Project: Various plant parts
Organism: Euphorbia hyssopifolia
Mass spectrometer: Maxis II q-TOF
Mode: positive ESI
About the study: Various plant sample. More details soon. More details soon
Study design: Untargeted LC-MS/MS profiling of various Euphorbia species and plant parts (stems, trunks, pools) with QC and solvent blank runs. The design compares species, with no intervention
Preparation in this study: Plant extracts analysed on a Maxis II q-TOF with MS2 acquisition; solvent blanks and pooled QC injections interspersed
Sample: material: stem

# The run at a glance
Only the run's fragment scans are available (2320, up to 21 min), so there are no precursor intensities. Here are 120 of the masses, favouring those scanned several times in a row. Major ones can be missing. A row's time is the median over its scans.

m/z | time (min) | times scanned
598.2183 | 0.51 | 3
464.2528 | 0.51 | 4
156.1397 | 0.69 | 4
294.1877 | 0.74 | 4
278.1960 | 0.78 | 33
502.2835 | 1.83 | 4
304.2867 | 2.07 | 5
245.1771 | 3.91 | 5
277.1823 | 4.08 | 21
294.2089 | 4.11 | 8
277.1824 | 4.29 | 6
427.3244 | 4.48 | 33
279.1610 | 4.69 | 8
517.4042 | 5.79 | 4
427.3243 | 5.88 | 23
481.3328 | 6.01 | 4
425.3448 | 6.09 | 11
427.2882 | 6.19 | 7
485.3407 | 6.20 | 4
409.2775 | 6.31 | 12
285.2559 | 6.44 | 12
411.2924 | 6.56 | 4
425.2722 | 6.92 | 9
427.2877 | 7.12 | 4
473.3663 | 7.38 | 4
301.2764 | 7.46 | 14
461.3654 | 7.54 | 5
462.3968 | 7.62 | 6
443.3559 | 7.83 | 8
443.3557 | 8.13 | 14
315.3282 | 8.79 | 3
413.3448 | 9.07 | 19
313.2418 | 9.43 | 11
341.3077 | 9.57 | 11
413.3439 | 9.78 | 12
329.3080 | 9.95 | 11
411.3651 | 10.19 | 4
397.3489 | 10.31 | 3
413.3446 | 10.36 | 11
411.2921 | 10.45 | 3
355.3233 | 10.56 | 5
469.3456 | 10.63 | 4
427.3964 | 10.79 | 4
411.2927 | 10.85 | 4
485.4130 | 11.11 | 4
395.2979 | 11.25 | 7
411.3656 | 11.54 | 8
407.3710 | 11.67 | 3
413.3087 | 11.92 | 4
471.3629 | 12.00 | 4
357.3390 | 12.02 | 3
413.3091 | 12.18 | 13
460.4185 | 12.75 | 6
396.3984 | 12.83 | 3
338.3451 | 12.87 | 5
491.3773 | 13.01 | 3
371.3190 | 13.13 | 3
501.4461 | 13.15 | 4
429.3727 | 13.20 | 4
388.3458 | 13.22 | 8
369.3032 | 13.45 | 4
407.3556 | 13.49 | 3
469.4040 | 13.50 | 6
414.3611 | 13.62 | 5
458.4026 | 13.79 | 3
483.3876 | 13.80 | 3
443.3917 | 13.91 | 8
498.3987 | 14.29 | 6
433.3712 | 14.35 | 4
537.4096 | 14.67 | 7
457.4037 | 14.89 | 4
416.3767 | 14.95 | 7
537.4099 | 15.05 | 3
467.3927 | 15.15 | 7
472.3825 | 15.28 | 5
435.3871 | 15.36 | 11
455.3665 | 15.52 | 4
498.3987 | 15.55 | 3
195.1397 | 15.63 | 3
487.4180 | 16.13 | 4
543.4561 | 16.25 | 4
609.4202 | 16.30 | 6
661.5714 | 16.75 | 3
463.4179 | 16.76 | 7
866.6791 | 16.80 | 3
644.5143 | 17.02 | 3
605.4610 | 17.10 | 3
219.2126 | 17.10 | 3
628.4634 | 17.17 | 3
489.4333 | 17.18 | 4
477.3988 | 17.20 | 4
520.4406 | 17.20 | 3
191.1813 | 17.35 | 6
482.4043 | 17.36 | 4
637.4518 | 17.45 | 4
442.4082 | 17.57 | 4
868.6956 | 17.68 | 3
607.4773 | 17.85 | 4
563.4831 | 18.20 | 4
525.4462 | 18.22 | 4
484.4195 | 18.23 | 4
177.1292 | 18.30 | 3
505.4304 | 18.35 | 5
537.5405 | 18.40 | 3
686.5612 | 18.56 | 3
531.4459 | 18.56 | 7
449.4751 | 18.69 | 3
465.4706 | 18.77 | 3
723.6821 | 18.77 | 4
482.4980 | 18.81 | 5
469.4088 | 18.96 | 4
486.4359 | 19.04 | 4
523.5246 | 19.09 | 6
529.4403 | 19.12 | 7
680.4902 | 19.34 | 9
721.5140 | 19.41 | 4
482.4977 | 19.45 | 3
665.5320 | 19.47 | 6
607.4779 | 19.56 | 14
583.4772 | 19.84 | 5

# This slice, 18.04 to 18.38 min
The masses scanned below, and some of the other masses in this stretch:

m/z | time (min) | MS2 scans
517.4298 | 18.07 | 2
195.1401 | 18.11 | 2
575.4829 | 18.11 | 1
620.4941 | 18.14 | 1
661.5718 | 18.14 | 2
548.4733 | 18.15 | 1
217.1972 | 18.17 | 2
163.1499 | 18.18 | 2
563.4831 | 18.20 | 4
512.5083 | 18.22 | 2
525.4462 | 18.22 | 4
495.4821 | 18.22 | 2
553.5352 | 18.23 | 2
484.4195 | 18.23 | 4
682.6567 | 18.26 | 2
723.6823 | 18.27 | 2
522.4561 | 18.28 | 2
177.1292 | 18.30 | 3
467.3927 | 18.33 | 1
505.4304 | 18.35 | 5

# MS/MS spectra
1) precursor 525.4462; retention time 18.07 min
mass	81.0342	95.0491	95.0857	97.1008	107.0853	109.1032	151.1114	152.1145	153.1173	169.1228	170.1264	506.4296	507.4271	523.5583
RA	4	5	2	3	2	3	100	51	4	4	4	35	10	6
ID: Best ion formula, uncertain: C34H57N2O2+. Another ion of the same compound would help confirm this. (p = 0.70).
Assigned peaks:
m/z 169.1228 C10H17O2+
m/z 151.1114 C10H15O+
m/z 95.0491 C6H7O+
m/z 81.0342 C5H5O+

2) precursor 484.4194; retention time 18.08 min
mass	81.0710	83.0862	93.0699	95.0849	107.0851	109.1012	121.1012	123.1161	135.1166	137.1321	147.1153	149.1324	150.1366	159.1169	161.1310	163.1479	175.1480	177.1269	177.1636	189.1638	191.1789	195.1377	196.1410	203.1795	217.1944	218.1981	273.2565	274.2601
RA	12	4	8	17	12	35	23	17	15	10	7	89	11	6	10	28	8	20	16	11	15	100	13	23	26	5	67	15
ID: Best ion formula, uncertain: C32H54NO2+. (p = 0.74).
Assigned peaks:
m/z 273.2565 C20H33+
m/z 217.1944 C16H25+
m/z 195.1377 C12H19O2+
m/z 191.1789 C14H23+
m/z 189.1638 C14H21+
m/z 177.1636 C13H21+
m/z 177.1269 C12H17O+
m/z 175.1480 C13H19+
m/z 159.1169 C12H15+
m/z 137.1321 C10H17+
m/z 109.1012 C8H13+
m/z 107.0851 C8H11+
m/z 95.0849 C7H11+
m/z 93.0699 C7H9+
m/z 83.0862 C6H11+

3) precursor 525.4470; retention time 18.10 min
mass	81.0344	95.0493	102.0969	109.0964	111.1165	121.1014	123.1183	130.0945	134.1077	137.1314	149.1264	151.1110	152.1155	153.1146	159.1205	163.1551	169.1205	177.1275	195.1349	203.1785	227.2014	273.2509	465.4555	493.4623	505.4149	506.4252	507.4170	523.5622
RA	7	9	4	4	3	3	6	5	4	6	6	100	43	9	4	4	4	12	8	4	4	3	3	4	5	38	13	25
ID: Best ion formula, uncertain: C34H57N2O2+. Another ion of the same compound would help confirm this. (p = 0.56).
Assigned peaks:
m/z 506.4252 C34H54N2O+•
m/z 227.2014 C14H27O2+
m/z 177.1275 C12H17O+
m/z 151.1110 C10H15O+
m/z 95.0493 C6H7O+
m/z 81.0344 C5H5O+

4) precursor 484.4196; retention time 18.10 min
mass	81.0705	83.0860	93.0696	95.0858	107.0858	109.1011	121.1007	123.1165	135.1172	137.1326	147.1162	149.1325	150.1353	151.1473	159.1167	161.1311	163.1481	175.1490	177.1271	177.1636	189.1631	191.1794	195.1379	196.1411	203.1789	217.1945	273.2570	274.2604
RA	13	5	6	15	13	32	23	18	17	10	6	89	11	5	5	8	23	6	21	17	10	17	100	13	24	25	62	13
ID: Best ion formula, uncertain: C32H54NO2+. (p = 0.74).
Assigned peaks:
m/z 273.2570 C20H33+
m/z 217.1945 C16H25+
m/z 195.1379 C12H19O2+
m/z 191.1794 C14H23+
m/z 189.1631 C14H21+
m/z 177.1636 C13H21+
m/z 177.1271 C12H17O+
m/z 175.1490 C13H19+
m/z 159.1167 C12H15+
m/z 151.1473 C11H19+
m/z 137.1326 C10H17+
m/z 109.1011 C8H13+
m/z 107.0858 C8H11+
m/z 95.0858 C7H11+
m/z 93.0696 C7H9+
m/z 83.0860 C6H11+
m/z 81.0705 C6H9+

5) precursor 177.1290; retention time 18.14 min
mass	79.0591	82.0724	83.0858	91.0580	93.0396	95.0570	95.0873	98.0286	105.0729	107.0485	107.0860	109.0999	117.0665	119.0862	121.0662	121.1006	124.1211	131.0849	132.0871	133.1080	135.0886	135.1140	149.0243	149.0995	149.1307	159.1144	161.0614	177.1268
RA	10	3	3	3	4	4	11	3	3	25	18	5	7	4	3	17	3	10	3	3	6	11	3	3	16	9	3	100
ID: The ion is C12H17O+.

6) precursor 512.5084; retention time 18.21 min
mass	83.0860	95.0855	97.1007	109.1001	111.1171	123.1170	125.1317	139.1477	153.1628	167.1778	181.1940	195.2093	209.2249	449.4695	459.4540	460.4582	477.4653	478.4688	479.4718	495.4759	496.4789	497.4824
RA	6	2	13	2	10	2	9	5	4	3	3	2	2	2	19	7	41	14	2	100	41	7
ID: C32H66NO3+; most likely C32H62O3 as [M+NH4]+. No structure assigned. (p = 0.98).
Assigned peaks:
m/z 495.4759 C32H63O3+
m/z 477.4653 C32H61O2+
m/z 459.4540 C32H59O+
m/z 139.1477 C10H19+
m/z 125.1317 C9H17+
m/z 111.1171 C8H15+
m/z 97.1007 C7H13+
m/z 83.0860 C6H11+

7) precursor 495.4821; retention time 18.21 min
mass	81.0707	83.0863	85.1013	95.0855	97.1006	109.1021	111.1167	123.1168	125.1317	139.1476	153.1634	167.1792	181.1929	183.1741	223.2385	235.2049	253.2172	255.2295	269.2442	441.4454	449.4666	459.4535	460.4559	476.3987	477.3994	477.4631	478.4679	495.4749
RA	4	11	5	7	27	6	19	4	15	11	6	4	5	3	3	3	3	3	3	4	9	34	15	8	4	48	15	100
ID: Comes out with scan 6, and the two masses fit one molecule, C32H62O3, as [M+NH4]+ there and [M+H]+ here. So this ion is probably C32H63O3+.

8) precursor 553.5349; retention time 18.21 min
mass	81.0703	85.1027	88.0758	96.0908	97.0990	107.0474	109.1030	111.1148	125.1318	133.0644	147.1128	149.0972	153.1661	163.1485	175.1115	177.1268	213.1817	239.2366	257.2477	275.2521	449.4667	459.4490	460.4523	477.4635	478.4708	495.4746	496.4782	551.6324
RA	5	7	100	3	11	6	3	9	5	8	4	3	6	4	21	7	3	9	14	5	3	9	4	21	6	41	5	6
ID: The ion is C34H69N2O3+. Another ion of the same compound would help confirm this. (p = 0.97).
Assigned peaks:
m/z 495.4746 C32H63O3+
m/z 257.2477 C16H33O2+
m/z 239.2366 C16H31O+
m/z 177.1268 C12H17O+
m/z 175.1115 C12H15O+
m/z 133.0644 C9H9O+
m/z 125.1318 C9H17+
m/z 88.0758 C4H10NO+
m/z 81.0703 C6H9+

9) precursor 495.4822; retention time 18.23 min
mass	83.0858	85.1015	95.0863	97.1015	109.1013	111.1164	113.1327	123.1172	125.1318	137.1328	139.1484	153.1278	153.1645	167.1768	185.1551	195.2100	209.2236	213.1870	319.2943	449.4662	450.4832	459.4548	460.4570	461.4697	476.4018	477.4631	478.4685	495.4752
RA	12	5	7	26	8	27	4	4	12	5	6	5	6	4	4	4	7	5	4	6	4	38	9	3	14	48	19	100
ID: Appears at about the same time as scan 6, and together they fit one molecule, C32H62O3, as [M+NH4]+ there and [M+H]+ here. So this ion is probably C32H63O3+.
Assigned peaks:
m/z 495.4752 C32H63O3+ (precursor)
m/z 459.4548 C32H59O+
m/z 195.2100 C14H27+
m/z 153.1645 C11H21+
m/z 153.1278 C10H17O+
m/z 139.1484 C10H19+
m/z 137.1328 C10H17+
m/z 125.1318 C9H17+
m/z 113.1327 C8H17+
m/z 111.1164 C8H15+
m/z 109.1013 C8H13+
m/z 97.1015 C7H13+
m/z 95.0863 C7H11+
m/z 85.1015 C6H13+
m/z 83.0858 C6H11+

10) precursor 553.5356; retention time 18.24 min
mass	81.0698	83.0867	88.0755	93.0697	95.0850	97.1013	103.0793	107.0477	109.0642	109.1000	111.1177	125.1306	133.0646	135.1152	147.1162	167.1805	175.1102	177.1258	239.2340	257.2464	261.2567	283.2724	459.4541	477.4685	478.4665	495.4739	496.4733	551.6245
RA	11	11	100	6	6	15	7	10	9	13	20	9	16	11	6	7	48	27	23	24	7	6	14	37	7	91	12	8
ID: The ion is C34H69N2O3+. Another ion of the same compound would help confirm this. (p = 0.93).
Assigned peaks:
m/z 496.4733 C31H62NO3+
m/z 477.4685 C32H61O2+
m/z 261.2567 C19H33+
m/z 257.2464 C16H33O2+
m/z 133.0646 C9H9O+
m/z 111.1177 C8H15+
m/z 109.0642 C7H9O+
m/z 97.1013 C7H13+
m/z 95.0850 C7H11+
m/z 93.0697 C7H9+
m/z 88.0755 C4H10NO+
m/z 81.0698 C6H9+

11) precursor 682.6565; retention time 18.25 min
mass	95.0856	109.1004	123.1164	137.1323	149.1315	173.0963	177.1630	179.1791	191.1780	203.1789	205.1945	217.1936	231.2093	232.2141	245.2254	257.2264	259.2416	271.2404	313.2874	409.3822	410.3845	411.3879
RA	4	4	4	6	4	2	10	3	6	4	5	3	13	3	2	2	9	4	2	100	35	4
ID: C46H84NO2+; most likely C46H80O2 as [M+NH4]+. No structure assigned. (p = 0.94).
Assigned peaks:
m/z 409.3822 C30H49+
m/z 259.2416 C19H31+
m/z 205.1945 C15H25+
m/z 177.1630 C13H21+
m/z 137.1323 C10H17+

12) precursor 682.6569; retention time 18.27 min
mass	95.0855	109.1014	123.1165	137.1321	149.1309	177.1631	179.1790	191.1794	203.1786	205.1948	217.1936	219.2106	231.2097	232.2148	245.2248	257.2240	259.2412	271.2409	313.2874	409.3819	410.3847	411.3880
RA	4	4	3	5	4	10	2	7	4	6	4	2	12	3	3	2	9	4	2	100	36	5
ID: C46H84NO2+; most likely C46H80O2 as [M+NH4]+. No structure assigned. (p = 0.94).
Assigned peaks:
m/z 409.3819 C30H49+
m/z 271.2409 C20H31+
m/z 259.2412 C19H31+
m/z 231.2097 C17H27+
m/z 205.1948 C15H25+
m/z 191.1794 C14H23+
m/z 177.1631 C13H21+
m/z 137.1321 C10H17+
m/z 109.1014 C8H13+
m/z 95.0855 C7H11+

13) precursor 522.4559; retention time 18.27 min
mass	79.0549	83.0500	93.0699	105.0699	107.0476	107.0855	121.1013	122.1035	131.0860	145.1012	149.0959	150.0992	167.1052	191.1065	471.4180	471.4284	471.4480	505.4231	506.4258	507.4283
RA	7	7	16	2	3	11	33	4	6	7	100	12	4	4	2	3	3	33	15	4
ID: C32H60NO4+; most likely C32H56O4 as [M+NH4]+. No structure assigned. (p = 0.81).
Assigned peaks:
m/z 505.4231 C32H57O4+
m/z 149.0959 C10H13O+
m/z 145.1012 C11H13+
m/z 131.0860 C10H11+
m/z 107.0855 C8H11+
m/z 93.0699 C7H9+
m/z 83.0500 C5H7O+
m/z 79.0549 C6H7+

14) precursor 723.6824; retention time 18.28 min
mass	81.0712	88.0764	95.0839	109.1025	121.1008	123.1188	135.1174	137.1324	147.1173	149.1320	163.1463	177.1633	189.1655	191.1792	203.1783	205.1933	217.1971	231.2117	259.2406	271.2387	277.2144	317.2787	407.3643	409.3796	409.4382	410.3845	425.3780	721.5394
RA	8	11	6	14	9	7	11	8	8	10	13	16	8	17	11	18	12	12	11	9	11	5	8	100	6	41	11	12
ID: The ion is C48H87N2O2+. Another ion of the same compound would help confirm this. (p = 0.94).
Assigned peaks:
m/z 425.3780 C30H49O+
m/z 409.3796 C25H49N2O2+
m/z 407.3643 C25H47N2O2+
m/z 271.2387 C15H31N2O2+
m/z 231.2117 C17H27+
m/z 191.1792 C14H23+
m/z 177.1633 C13H21+
m/z 137.1324 C10H17+
m/z 88.0764 C4H10NO+

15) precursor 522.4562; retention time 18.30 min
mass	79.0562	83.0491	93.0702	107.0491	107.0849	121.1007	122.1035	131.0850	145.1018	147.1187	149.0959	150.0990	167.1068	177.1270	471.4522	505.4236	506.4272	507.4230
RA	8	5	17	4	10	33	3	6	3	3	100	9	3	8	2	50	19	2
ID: C32H60NO4+; most likely C32H56O4 as [M+NH4]+. No structure assigned. (p = 0.81).
Assigned peaks:
m/z 505.4236 C32H57O4+
m/z 177.1270 C12H17O+
m/z 149.0959 C10H13O+
m/z 131.0850 C10H11+
m/z 107.0849 C8H11+
m/z 93.0702 C7H9+
m/z 83.0491 C5H7O+

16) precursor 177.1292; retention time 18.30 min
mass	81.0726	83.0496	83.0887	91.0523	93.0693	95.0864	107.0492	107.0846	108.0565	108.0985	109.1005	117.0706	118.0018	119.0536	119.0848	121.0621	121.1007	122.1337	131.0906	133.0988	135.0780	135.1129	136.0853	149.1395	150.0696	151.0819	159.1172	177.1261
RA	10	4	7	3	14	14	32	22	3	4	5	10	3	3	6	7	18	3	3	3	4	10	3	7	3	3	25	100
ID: The ion is C12H17O+. This scan alone may not settle the call. (p = 0.98).
Assigned peaks:
m/z 177.1261 C12H17O+ (precursor)
m/z 159.1172 C12H15+
m/z 119.0848 C9H11+
m/z 117.0706 C9H9+
m/z 109.1005 C8H13+
m/z 107.0846 C8H11+
m/z 107.0492 C7H7O+
m/z 95.0864 C7H11+
m/z 93.0693 C7H9+
m/z 83.0496 C5H7O+

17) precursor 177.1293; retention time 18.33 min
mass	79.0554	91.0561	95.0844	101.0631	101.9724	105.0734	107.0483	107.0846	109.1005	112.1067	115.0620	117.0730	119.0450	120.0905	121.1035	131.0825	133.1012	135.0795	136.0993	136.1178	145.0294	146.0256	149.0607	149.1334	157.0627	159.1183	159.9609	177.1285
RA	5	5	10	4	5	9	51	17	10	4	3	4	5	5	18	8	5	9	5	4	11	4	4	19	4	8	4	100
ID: The ion is C12H17O+. (p = 0.98).
Assigned peaks:
m/z 177.1285 C12H17O+ (precursor)
m/z 135.0795 C9H11O+
m/z 133.1012 C10H13+
m/z 109.1005 C8H13+
m/z 107.0846 C8H11+
m/z 107.0483 C7H7O+
Ranked candidates for C12H18O2 [M+H-H2O]+:
Sedanolide, CCCCC1OC(=O)C2=CCCCC21 0.24
not listed 0.76

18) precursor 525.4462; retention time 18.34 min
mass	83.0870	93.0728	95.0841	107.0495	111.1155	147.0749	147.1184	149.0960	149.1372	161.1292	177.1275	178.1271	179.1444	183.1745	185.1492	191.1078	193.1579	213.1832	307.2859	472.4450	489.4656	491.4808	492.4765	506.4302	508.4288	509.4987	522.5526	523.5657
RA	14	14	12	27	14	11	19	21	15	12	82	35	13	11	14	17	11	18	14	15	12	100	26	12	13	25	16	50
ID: Best ion formula, uncertain: C34H57N2O2+. Another ion of the same compound would help confirm this. Much of the strong signal is not assigned to this ion.

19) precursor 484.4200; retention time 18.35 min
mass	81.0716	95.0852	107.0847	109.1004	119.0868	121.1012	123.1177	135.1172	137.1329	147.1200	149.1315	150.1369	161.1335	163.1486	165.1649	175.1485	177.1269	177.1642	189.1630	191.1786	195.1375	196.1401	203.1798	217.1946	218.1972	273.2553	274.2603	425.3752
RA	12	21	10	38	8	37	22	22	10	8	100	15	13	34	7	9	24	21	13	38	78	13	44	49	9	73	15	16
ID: Best ion formula, uncertain: C32H54NO2+. (p = 0.74).
Assigned peaks:
m/z 217.1946 C16H25+
m/z 195.1375 C12H19O2+
m/z 191.1786 C14H23+
m/z 189.1630 C14H21+
m/z 177.1642 C13H21+
m/z 177.1269 C12H17O+
m/z 175.1485 C13H19+
m/z 137.1329 C10H17+
m/z 109.1004 C8H13+
m/z 107.0847 C8H11+
m/z 95.0852 C7H11+

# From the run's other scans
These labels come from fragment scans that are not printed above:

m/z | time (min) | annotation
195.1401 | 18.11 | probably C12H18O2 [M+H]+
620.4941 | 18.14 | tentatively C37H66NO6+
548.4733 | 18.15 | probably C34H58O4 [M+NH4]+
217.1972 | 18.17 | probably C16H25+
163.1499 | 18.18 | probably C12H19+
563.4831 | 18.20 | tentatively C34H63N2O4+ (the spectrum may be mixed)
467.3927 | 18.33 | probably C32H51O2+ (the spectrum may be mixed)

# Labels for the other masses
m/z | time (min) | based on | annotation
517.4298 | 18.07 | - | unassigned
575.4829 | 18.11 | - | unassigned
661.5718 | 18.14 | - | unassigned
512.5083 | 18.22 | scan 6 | probably C32H62O3 [M+NH4]+
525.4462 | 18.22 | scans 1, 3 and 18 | tentatively C34H57N2O2+
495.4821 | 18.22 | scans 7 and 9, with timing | probably [M+H]+ of the molecule that gives 512.5083 (C32H62O3)
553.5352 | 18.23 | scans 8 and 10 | probably C34H69N2O3+
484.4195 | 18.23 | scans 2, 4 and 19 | tentatively C32H54NO2+
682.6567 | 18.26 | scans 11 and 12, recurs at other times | probably C46H80O2 [M+NH4]+ (perhaps background, or a peak's tail)
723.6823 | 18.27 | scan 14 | probably C48H87N2O2+
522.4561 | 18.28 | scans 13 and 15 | probably C32H56O4 [M+NH4]+
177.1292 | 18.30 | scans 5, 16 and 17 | probably C12H17O+
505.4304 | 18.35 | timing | probably [M+H]+ of the molecule that gives 522.4561 (C32H56O4)

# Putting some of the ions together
- At 18.22 min, 2 masses probably come from one molecule, C32H62O3: 512.5083 [M+NH4]+ and 495.4821 [M+H]+.
- At 18.28 min, 2 masses probably come from one molecule, C32H56O4: 522.4561 [M+NH4]+ and 505.4304 [M+H]+.